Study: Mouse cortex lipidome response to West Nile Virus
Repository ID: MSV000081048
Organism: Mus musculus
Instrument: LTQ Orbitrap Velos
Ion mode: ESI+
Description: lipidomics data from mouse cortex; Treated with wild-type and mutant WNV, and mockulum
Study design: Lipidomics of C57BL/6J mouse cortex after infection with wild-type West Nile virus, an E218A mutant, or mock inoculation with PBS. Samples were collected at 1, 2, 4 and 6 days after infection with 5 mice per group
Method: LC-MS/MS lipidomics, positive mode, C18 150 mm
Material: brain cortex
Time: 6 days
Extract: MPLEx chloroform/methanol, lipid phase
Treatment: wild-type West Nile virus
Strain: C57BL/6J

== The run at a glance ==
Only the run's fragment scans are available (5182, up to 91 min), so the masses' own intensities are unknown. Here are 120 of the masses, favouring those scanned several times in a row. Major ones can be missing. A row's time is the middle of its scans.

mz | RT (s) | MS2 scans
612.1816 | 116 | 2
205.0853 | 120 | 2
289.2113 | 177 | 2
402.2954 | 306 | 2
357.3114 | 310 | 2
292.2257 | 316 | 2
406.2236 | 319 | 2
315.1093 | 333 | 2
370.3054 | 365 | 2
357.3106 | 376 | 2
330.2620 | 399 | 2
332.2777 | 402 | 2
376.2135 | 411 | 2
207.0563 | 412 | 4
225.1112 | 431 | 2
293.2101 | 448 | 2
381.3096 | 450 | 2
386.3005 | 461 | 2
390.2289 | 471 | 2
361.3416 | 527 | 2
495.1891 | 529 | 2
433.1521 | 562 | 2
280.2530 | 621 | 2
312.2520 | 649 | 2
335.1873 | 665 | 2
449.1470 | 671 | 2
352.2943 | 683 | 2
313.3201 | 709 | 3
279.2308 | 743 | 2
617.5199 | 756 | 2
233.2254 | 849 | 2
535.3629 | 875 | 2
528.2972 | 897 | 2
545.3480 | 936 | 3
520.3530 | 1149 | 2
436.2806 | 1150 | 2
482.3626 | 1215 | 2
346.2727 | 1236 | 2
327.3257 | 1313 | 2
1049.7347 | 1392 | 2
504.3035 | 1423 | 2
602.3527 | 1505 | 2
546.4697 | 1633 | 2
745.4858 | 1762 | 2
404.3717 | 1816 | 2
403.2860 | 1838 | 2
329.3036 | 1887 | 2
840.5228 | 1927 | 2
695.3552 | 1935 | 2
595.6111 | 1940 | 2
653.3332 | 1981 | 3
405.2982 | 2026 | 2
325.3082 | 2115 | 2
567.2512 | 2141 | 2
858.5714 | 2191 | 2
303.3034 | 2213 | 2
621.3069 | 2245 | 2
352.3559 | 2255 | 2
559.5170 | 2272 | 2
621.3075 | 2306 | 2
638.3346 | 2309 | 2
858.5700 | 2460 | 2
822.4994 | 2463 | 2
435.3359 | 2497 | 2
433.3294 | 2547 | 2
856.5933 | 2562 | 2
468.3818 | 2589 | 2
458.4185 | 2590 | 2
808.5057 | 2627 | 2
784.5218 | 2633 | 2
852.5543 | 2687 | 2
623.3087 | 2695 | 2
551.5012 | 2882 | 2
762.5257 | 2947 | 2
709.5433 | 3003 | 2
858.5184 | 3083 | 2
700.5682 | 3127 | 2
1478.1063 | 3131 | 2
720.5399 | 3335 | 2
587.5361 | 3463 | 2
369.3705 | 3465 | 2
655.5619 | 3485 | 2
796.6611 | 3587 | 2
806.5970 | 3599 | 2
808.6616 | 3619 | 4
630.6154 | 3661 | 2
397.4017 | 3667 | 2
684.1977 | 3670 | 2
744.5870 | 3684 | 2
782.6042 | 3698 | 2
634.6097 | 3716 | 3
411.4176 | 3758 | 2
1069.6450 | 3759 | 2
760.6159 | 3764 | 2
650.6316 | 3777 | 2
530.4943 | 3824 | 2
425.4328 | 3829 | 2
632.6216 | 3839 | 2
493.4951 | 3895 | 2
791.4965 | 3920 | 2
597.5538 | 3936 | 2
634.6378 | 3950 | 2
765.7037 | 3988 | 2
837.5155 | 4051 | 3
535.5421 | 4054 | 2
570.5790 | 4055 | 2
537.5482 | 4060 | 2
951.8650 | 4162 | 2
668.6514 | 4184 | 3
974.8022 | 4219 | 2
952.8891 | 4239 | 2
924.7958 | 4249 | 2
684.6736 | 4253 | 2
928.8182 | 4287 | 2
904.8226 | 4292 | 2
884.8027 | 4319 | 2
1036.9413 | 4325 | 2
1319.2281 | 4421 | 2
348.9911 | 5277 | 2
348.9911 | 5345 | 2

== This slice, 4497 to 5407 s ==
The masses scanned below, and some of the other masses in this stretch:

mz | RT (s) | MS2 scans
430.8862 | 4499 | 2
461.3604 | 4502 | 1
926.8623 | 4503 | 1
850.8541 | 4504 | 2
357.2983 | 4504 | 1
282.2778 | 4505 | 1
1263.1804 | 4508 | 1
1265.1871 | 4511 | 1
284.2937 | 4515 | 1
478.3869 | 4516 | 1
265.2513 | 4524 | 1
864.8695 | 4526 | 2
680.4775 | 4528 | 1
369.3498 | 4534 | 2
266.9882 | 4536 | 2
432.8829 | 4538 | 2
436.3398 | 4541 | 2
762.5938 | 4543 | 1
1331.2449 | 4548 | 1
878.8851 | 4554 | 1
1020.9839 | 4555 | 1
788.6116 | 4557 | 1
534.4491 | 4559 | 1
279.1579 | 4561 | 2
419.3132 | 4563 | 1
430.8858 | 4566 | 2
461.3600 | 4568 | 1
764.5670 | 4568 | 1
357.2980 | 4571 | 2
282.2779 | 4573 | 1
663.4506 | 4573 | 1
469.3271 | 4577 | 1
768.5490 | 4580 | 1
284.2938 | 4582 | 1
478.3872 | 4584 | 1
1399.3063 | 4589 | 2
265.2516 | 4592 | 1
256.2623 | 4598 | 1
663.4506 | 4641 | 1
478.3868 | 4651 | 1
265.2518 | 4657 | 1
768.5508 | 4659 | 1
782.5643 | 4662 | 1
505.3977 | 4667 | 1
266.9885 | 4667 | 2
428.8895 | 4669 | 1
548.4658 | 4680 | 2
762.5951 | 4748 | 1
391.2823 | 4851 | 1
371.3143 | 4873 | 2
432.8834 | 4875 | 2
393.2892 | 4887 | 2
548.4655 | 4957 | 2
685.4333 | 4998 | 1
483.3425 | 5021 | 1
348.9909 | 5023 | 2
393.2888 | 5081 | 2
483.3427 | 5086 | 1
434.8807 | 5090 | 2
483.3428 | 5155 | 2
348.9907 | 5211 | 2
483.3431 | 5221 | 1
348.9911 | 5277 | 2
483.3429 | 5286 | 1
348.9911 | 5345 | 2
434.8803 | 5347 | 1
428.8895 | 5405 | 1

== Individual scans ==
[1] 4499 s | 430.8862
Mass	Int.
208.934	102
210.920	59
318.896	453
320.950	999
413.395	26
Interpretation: Reads as inorganic or metal-containing ion. (p = 0.80)

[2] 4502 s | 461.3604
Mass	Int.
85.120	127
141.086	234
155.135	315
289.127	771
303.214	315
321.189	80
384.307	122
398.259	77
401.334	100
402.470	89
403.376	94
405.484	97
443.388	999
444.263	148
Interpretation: Tentative composition C29H49O4+. A better scan would help confirm this. Much of the strong signal is not assigned to this ion.

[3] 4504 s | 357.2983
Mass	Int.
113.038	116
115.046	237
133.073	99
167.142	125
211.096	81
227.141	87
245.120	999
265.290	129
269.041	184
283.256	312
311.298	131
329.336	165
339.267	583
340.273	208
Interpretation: Tentative composition C21H41O4+. A better scan would help confirm this. Much of the strong signal is not assigned to this ion.

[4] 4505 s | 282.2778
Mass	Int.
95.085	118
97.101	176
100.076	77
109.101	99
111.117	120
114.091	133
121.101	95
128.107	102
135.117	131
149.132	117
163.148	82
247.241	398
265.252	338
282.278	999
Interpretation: A weak lead: FA 18:1 amide, C18H35NO, [M+H]+. (p = 0.53).
Annotated peaks: m/z 95.085 C7H11+ | m/z 97.101 C7H13+ | m/z 100.076 C5H10NO+ | m/z 109.101 C8H13+ | m/z 111.117 C8H15+ | m/z 114.091 C6H12NO+ | m/z 121.101 C9H13+ | m/z 128.107 C7H14NO+ | m/z 135.117 C10H15+ | m/z 149.132 C11H17+ | m/z 247.241 C18H31+ (loss of H2O + NH3) | m/z 265.252 C18H33O+ (loss of NH3) | m/z 282.278 C18H36NO+ (precursor)

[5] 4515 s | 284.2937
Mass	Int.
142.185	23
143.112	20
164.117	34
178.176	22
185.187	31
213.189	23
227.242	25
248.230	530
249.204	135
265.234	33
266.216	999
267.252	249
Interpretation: Tentative composition C18H38NO+. Much of the strong signal is not assigned to this ion.

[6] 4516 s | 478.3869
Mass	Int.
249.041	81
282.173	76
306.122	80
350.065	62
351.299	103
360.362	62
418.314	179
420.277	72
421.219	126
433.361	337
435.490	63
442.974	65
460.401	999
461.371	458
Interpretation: Tentative composition C29H52NO4+. A better scan would help confirm this.

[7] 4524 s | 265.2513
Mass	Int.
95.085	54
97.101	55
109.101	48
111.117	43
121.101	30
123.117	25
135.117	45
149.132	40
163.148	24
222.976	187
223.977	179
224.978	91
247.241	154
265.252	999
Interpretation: The ion is C18H33O+. (p = 1.00). Class: Fatty Acyls.
Annotated peaks: m/z 95.085 C7H11+ | m/z 97.101 C7H13+ | m/z 109.101 C8H13+ | m/z 111.117 C8H15+ | m/z 121.101 C9H13+ | m/z 123.117 C9H15+ | m/z 135.117 C10H15+ | m/z 149.132 C11H17+ | m/z 163.148 C12H19+ | m/z 247.241 C18H31+ (loss of H2O) | m/z 265.252 C18H33O+ (precursor)

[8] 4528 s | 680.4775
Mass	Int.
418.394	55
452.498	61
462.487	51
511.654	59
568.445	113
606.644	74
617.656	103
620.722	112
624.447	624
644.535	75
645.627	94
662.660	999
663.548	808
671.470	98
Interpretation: Tentative composition C42H67NO4P+. Another ion of the same compound would help confirm this. Much of the strong signal is not assigned to this ion.

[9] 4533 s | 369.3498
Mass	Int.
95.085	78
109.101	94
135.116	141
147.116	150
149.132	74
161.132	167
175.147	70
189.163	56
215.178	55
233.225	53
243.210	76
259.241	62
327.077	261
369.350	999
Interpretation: The ion is C27H45+. (p = 1.00). Class: Steroids and steroid derivatives.
Annotated peaks: m/z 95.085 C7H11+ | m/z 109.101 C8H13+ | m/z 135.116 C10H15+ | m/z 147.116 C11H15+ | m/z 149.132 C11H17+ | m/z 161.132 C12H17+ | m/z 175.147 C13H19+ | m/z 189.163 C14H21+ | m/z 215.178 C16H23+ | m/z 233.225 C17H29+ | m/z 243.210 C18H27+ | m/z 259.241 C19H31+ | m/z 369.350 C27H45+ (precursor)

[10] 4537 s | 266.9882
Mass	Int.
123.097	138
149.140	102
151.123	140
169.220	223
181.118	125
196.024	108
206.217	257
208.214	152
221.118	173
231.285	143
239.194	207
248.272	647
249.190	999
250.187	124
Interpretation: Reads as inorganic or metal-containing ion. A better scan would help confirm this. (p = 0.78)

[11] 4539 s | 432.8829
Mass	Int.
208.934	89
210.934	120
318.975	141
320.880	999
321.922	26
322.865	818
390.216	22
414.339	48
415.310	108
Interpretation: Reads as inorganic or metal-containing ion. A better scan would help confirm this. (p = 0.78)

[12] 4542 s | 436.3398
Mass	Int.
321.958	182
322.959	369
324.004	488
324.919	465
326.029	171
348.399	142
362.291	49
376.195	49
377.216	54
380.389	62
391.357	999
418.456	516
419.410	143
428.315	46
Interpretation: Tentative composition C26H46NO4+. Much of the strong signal is not assigned to this ion.

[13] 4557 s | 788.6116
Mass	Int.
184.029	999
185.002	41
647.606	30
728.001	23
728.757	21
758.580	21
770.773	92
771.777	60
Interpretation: Tentative composition C44H87NO8P+. A better scan would help confirm this.

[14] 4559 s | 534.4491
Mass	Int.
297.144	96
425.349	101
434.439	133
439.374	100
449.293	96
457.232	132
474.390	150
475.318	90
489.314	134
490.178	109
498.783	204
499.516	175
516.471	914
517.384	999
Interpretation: Tentative composition C33H60NO4+. A better scan would help confirm this. Much of the strong signal is not assigned to this ion.

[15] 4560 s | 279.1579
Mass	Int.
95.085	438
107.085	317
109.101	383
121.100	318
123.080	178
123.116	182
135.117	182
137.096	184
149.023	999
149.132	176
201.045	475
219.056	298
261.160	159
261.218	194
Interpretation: Likely formula C16H22O4 ([M+H]+, ion C16H23O4+). (p = 0.95).
Annotated peaks: m/z 95.085 C7H11+ | m/z 107.085 C8H11+ | m/z 109.101 C8H13+ | m/z 121.100 C9H13+ | m/z 123.080 C8H11O+ | m/z 123.116 C9H15+ | m/z 135.117 C10H15+ | m/z 137.096 C9H13O+ | m/z 149.023 C8H5O3+ | m/z 149.132 C11H17+

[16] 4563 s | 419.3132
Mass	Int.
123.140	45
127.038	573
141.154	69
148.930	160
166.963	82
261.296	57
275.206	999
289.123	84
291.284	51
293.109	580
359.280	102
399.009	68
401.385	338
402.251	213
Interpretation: The ion is C26H43O4+. A better scan would help confirm this. Much of the strong signal is not assigned to this ion.

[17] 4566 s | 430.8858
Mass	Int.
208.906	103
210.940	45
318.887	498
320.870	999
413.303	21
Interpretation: Reads as inorganic or metal-containing ion. (p = 0.80)

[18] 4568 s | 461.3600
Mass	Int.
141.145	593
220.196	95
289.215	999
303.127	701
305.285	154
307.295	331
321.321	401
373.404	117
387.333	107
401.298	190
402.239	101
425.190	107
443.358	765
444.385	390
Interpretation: Tentative composition C29H49O4+. Much of the strong signal is not assigned to this ion.

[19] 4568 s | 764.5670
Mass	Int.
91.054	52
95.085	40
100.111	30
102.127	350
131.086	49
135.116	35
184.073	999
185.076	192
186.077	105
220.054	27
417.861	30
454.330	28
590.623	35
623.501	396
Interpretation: Fragments with one fitting formula: 102.127 C6H16N+, 91.054 C7H7+.

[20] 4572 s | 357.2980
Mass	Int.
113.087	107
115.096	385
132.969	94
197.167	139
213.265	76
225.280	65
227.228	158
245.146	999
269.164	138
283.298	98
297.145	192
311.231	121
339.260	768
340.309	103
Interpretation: Tentative composition C21H41O4+. A better scan would help confirm this. Much of the strong signal is not assigned to this ion.

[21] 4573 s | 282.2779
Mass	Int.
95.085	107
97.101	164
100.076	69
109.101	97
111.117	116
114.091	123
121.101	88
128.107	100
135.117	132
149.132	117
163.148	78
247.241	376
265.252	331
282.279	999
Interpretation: A weak lead: FA 18:1 amide, C18H35NO, [M+H]+. (p = 0.53).
Annotated peaks: m/z 95.085 C7H11+ | m/z 97.101 C7H13+ | m/z 100.076 C5H10NO+ | m/z 109.101 C8H13+ | m/z 111.117 C8H15+ | m/z 114.091 C6H12NO+ | m/z 121.101 C9H13+ | m/z 128.107 C7H14NO+ | m/z 135.117 C10H15+ | m/z 149.132 C11H17+ | m/z 247.241 C18H31+ (loss of H2O + NH3) | m/z 265.252 C18H33O+ (loss of NH3) | m/z 282.279 C18H36NO+ (precursor)

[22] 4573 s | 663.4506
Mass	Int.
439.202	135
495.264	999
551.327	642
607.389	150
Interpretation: Likely Tris(2,4-di-tert-butylphenyl)phosphate, CC(C)(C)c1ccc(OP(=O)(Oc2ccc(C(C)(C)C)cc2C(C)(C)C)Oc2ccc(C(C)(C)C)cc2C(C)(C)C)c(C(C)(C)C)c1 (C42H63O4P, [M+H]+). (p = 0.80).
Possible structures for C42H63O4P [M+H]+ (probability): Tris(2,4-di-tert-butylphenyl)phosphate, CC(C)(C)c1ccc(OP(=O)(Oc2ccc(C(C)(C)C)cc2C(C)(C)C)Oc2ccc(C(C)(C)C)cc2C(C)(C)C)c(C(C)(C)C)c1 0.80 | tris(3,5-ditert-butylphenyl) phosphate, CC(C)(C)c1cc(OP(=O)(Oc2cc(C(C)(C)C)cc(C(C)(C)C)c2)Oc2cc(C(C)(C)C)cc(C(C)(C)C)c2)cc(C(C)(C)C)c1 0.04 | none of these 0.16
Annotated peaks: m/z 439.202 C26H32O4P+ | m/z 495.264 C30H40O4P+ | m/z 551.327 C34H48O4P+ | m/z 607.389 C38H56O4P+ (loss of C4H8)

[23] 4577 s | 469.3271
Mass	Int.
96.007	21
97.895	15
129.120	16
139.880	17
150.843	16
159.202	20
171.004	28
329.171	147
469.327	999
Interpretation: Tentative composition C28H46NaO4+. (p = 0.82).
Possible structures for C28H46O4 [M+Na]+ (probability): bis(2-propylheptyl) benzene-1,2-dicarboxylate, CCCCCC(CCC)COC(=O)c1ccccc1C(=O)OCC(CCC)CCCCC 0.17 | Didecyl phthalate, CCCCCCCCCCOC(=O)c1ccccc1C(=O)OCCCCCCCCCC 0.08 | bis(3,7-dimethyloctyl) benzene-1,2-dicarboxylate, CC(C)CCCC(C)CCOC(=O)c1ccccc1C(=O)OCCC(C)CCCC(C)C 0.05 | didecan-2-yl benzene-1,2-dicarboxylate, CCCCCCCCC(C)OC(=O)c1ccccc1C(=O)OC(C)CCCCCCCC 0.03 | none of these 0.67
Annotated peaks: m/z 329.171 C18H26NaO4+ | m/z 469.327 C28H46NaO4+ (precursor)

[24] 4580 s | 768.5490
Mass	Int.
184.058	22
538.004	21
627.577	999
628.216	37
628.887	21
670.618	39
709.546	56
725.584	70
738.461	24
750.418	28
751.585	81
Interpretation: Tentative composition C43H79NO8P+. A better scan would help confirm this.

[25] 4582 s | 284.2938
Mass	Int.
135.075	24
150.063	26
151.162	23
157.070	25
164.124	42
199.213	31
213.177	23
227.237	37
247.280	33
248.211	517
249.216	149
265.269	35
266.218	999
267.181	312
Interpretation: Tentative composition C18H38NO+. Much of the strong signal is not assigned to this ion.

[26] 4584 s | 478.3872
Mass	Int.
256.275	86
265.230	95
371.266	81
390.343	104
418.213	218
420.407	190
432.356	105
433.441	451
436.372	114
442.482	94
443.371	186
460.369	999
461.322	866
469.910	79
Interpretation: Tentative composition C29H52NO4+. A better scan would help confirm this. Much of the strong signal is not assigned to this ion.

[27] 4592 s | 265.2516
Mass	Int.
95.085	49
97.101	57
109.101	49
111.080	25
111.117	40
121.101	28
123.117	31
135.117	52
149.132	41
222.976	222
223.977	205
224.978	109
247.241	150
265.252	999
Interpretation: The ion is C18H33O+.

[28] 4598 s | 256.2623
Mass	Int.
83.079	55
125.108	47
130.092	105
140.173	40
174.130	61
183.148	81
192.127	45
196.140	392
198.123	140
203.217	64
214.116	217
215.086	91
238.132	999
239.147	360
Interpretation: Tentative composition C16H34NO+.

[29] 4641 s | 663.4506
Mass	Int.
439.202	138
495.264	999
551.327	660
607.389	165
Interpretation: Likely Tris(2,4-di-tert-butylphenyl)phosphate, CC(C)(C)c1ccc(OP(=O)(Oc2ccc(C(C)(C)C)cc2C(C)(C)C)Oc2ccc(C(C)(C)C)cc2C(C)(C)C)c(C(C)(C)C)c1 (C42H63O4P, [M+H]+). (p = 0.80). Class: Organic phosphoric acids and derivatives.
Possible structures for C42H63O4P [M+H]+ (probability): Tris(2,4-di-tert-butylphenyl)phosphate, CC(C)(C)c1ccc(OP(=O)(Oc2ccc(C(C)(C)C)cc2C(C)(C)C)Oc2ccc(C(C)(C)C)cc2C(C)(C)C)c(C(C)(C)C)c1 0.80 | tris(3,5-ditert-butylphenyl) phosphate, CC(C)(C)c1cc(OP(=O)(Oc2cc(C(C)(C)C)cc(C(C)(C)C)c2)Oc2cc(C(C)(C)C)cc(C(C)(C)C)c2)cc(C(C)(C)C)c1 0.04 | none of these 0.16
Annotated peaks: m/z 439.202 C26H32O4P+ | m/z 495.264 C30H40O4P+ | m/z 551.327 C34H48O4P+ | m/z 607.389 C38H56O4P+ (loss of C4H8)

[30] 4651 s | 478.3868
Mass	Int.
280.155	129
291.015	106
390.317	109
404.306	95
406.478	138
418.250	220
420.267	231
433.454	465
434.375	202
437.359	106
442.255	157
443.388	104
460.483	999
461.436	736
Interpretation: Tentative composition C29H52NO4+.

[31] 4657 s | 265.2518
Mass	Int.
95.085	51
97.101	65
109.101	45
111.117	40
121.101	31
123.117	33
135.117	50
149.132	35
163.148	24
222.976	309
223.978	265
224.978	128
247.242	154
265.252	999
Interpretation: The ion is C18H33O+.

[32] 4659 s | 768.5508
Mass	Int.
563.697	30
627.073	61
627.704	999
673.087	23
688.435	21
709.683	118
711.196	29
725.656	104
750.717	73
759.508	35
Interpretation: Tentative composition C43H79NO8P+. Much of the strong signal is not assigned to this ion.

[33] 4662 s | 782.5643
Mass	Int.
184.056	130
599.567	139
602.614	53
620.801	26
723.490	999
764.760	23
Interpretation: Likely the lipid PC 34:1 (C42H82NO8P, [M+Na]+). (p = 0.72).
Annotated peaks: m/z 723.490 C39H73NaO8P+ (loss of C3H9N)

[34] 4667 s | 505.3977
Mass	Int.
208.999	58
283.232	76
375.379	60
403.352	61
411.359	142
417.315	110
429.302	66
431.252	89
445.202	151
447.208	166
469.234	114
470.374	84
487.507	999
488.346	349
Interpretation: Tentative composition C30H53N2O4+. A better scan would help confirm this. Much of the strong signal is not assigned to this ion.

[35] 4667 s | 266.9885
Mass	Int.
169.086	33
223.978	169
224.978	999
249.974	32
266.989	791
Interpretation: Reads as inorganic or metal-containing ion. (p = 0.80)

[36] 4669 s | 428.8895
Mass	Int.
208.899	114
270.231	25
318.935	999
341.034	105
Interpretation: The ion is C9H16Cl6O4P+. A better scan would help confirm this. Much of the strong signal is not assigned to this ion.

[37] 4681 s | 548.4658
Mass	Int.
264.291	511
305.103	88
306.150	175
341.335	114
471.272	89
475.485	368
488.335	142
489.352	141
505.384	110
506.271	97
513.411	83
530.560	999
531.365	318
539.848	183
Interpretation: Tentative composition C34H62NO4+. A better scan would help confirm this. Much of the strong signal is not assigned to this ion.

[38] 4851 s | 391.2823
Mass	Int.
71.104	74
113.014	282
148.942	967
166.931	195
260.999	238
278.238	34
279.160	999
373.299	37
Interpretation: Tentative composition C24H39O4+. Much of the strong signal is not assigned to this ion.

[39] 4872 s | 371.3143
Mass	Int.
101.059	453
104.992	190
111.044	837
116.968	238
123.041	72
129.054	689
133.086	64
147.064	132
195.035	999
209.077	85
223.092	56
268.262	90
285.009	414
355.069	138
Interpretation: The ion is C22H43O4+. (p = 0.98).
Annotated peaks: m/z 101.059 C5H9O2+ | m/z 111.044 C6H7O2+ | m/z 129.054 C6H9O3+ | m/z 147.064 C6H11O4+

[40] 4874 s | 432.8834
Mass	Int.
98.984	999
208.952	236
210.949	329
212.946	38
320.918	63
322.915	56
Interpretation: Reads as inorganic or metal-containing ion. (p = 0.80)

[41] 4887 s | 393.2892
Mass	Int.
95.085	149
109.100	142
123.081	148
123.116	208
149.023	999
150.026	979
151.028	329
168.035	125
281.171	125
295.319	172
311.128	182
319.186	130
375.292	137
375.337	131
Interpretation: Fragments with one fitting formula: 123.116 C9H15+, 109.100 C8H13+, 95.085 C7H11+.

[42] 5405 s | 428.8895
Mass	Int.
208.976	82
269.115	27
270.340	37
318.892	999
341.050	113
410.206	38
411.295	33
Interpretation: The ion is C9H16Cl6O4P+. A better scan would help confirm this.

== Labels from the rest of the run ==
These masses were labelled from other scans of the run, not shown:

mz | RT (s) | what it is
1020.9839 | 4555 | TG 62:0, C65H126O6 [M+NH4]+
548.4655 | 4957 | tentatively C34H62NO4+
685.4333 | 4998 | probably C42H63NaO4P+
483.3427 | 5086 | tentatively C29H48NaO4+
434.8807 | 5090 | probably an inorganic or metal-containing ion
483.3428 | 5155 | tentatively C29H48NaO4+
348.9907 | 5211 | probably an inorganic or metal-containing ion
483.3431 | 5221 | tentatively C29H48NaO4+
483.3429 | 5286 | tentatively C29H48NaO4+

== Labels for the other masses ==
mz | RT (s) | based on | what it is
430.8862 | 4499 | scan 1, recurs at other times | probably an inorganic or metal-containing ion (perhaps background, or a peak's tail)
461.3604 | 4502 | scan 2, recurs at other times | tentatively C29H49O4+ (the spectrum may be mixed) (perhaps background, or a peak's tail)
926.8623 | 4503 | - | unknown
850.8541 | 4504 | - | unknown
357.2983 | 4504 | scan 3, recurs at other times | tentatively C21H41O4+ (the spectrum may be mixed) (perhaps background, or a peak's tail)
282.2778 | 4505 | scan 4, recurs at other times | tentatively FA 18:1 amide, C18H35NO [M+H]+, usually a lab contaminant (perhaps background, or a peak's tail)
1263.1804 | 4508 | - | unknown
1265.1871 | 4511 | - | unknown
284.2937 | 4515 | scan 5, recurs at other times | tentatively C18H38NO+ (the spectrum may be mixed) (perhaps background, or a peak's tail)
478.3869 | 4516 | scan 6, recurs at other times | tentatively C29H52NO4+ (perhaps background, or a peak's tail)
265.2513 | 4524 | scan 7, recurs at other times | C18H33O+ (perhaps background, or a peak's tail)
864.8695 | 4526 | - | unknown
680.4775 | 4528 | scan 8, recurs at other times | tentatively C42H67NO4P+ (the spectrum may be mixed) (perhaps background, or a peak's tail)
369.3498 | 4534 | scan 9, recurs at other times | C27H45+ (perhaps background, or a peak's tail)
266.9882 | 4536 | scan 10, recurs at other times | probably an inorganic or metal-containing ion (perhaps background, or a peak's tail)
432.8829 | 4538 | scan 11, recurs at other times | probably an inorganic or metal-containing ion (perhaps background, or a peak's tail)
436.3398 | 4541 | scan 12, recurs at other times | tentatively C26H46NO4+ (the spectrum may be mixed) (perhaps background, or a peak's tail)
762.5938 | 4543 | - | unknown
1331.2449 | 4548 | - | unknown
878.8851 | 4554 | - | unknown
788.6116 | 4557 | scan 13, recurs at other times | tentatively C44H87NO8P+ (perhaps background, or a peak's tail)
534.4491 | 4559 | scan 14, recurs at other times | tentatively C33H60NO4+ (the spectrum may be mixed) (perhaps background, or a peak's tail)
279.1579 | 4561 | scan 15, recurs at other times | probably C16H22O4 [M+H]+ (perhaps background, or a peak's tail)
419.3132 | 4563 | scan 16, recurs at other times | probably C26H43O4+ (the spectrum may be mixed) (perhaps background, or a peak's tail)
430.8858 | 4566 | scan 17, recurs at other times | probably an inorganic or metal-containing ion (perhaps background, or a peak's tail)
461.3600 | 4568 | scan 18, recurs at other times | tentatively C29H49O4+ (the spectrum may be mixed) (perhaps background, or a peak's tail)
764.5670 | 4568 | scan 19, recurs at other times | unknown (perhaps background, or a peak's tail)
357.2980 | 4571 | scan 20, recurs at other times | tentatively C21H41O4+ (the spectrum may be mixed) (perhaps background, or a peak's tail)
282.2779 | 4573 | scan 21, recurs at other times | tentatively FA 18:1 amide, C18H35NO [M+H]+, usually a lab contaminant (perhaps background, or a peak's tail)
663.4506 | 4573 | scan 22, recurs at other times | likely Tris(2,4-di-tert-butylphenyl)phosphate, C42H63O4P [M+H]+, usually a lab contaminant (perhaps background, or a peak's tail)
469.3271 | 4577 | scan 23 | tentatively C28H46NaO4+
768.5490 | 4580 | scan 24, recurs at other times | tentatively C43H79NO8P+ (perhaps background, or a peak's tail)
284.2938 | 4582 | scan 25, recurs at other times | tentatively C18H38NO+ (the spectrum may be mixed) (perhaps background, or a peak's tail)
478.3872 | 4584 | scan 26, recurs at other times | tentatively C29H52NO4+ (the spectrum may be mixed) (perhaps background, or a peak's tail)
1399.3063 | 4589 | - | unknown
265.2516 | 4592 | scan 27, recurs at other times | probably C18H33O+ (perhaps background, or a peak's tail)
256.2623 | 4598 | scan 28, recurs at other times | tentatively C16H34NO+ (perhaps background, or a peak's tail)
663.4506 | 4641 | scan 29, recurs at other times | likely Tris(2,4-di-tert-butylphenyl)phosphate, C42H63O4P [M+H]+, usually a lab contaminant (perhaps background, or a peak's tail)
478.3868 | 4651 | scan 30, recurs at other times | tentatively C29H52NO4+ (perhaps background, or a peak's tail)
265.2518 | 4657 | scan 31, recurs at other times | probably C18H33O+ (perhaps background, or a peak's tail)
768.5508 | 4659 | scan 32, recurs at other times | tentatively C43H79NO8P+ (the spectrum may be mixed) (perhaps background, or a peak's tail)
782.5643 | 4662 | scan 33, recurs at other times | likely PC 34:1, C42H82NO8P [M+Na]+ (perhaps background, or a peak's tail)
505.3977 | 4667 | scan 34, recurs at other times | tentatively C30H53N2O4+ (the spectrum may be mixed) (perhaps background, or a peak's tail)
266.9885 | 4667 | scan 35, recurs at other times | probably an inorganic or metal-containing ion (perhaps background, or a peak's tail)
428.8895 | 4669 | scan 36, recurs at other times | probably C9H16Cl6O4P+ (the spectrum may be mixed) (perhaps background, or a peak's tail)
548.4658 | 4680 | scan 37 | tentatively C34H62NO4+ (the spectrum may be mixed)
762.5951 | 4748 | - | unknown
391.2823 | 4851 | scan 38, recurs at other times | tentatively C24H39O4+ (the spectrum may be mixed) (perhaps background, or a peak's tail)
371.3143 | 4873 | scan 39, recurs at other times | C22H43O4+ (perhaps background, or a peak's tail)
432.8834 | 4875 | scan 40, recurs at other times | probably an inorganic or metal-containing ion (perhaps background, or a peak's tail)
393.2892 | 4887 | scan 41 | unknown
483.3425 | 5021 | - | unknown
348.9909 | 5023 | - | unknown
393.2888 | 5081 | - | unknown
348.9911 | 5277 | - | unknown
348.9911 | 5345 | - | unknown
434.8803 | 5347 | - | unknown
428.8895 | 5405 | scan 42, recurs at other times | probably C9H16Cl6O4P+ (perhaps background, or a peak's tail)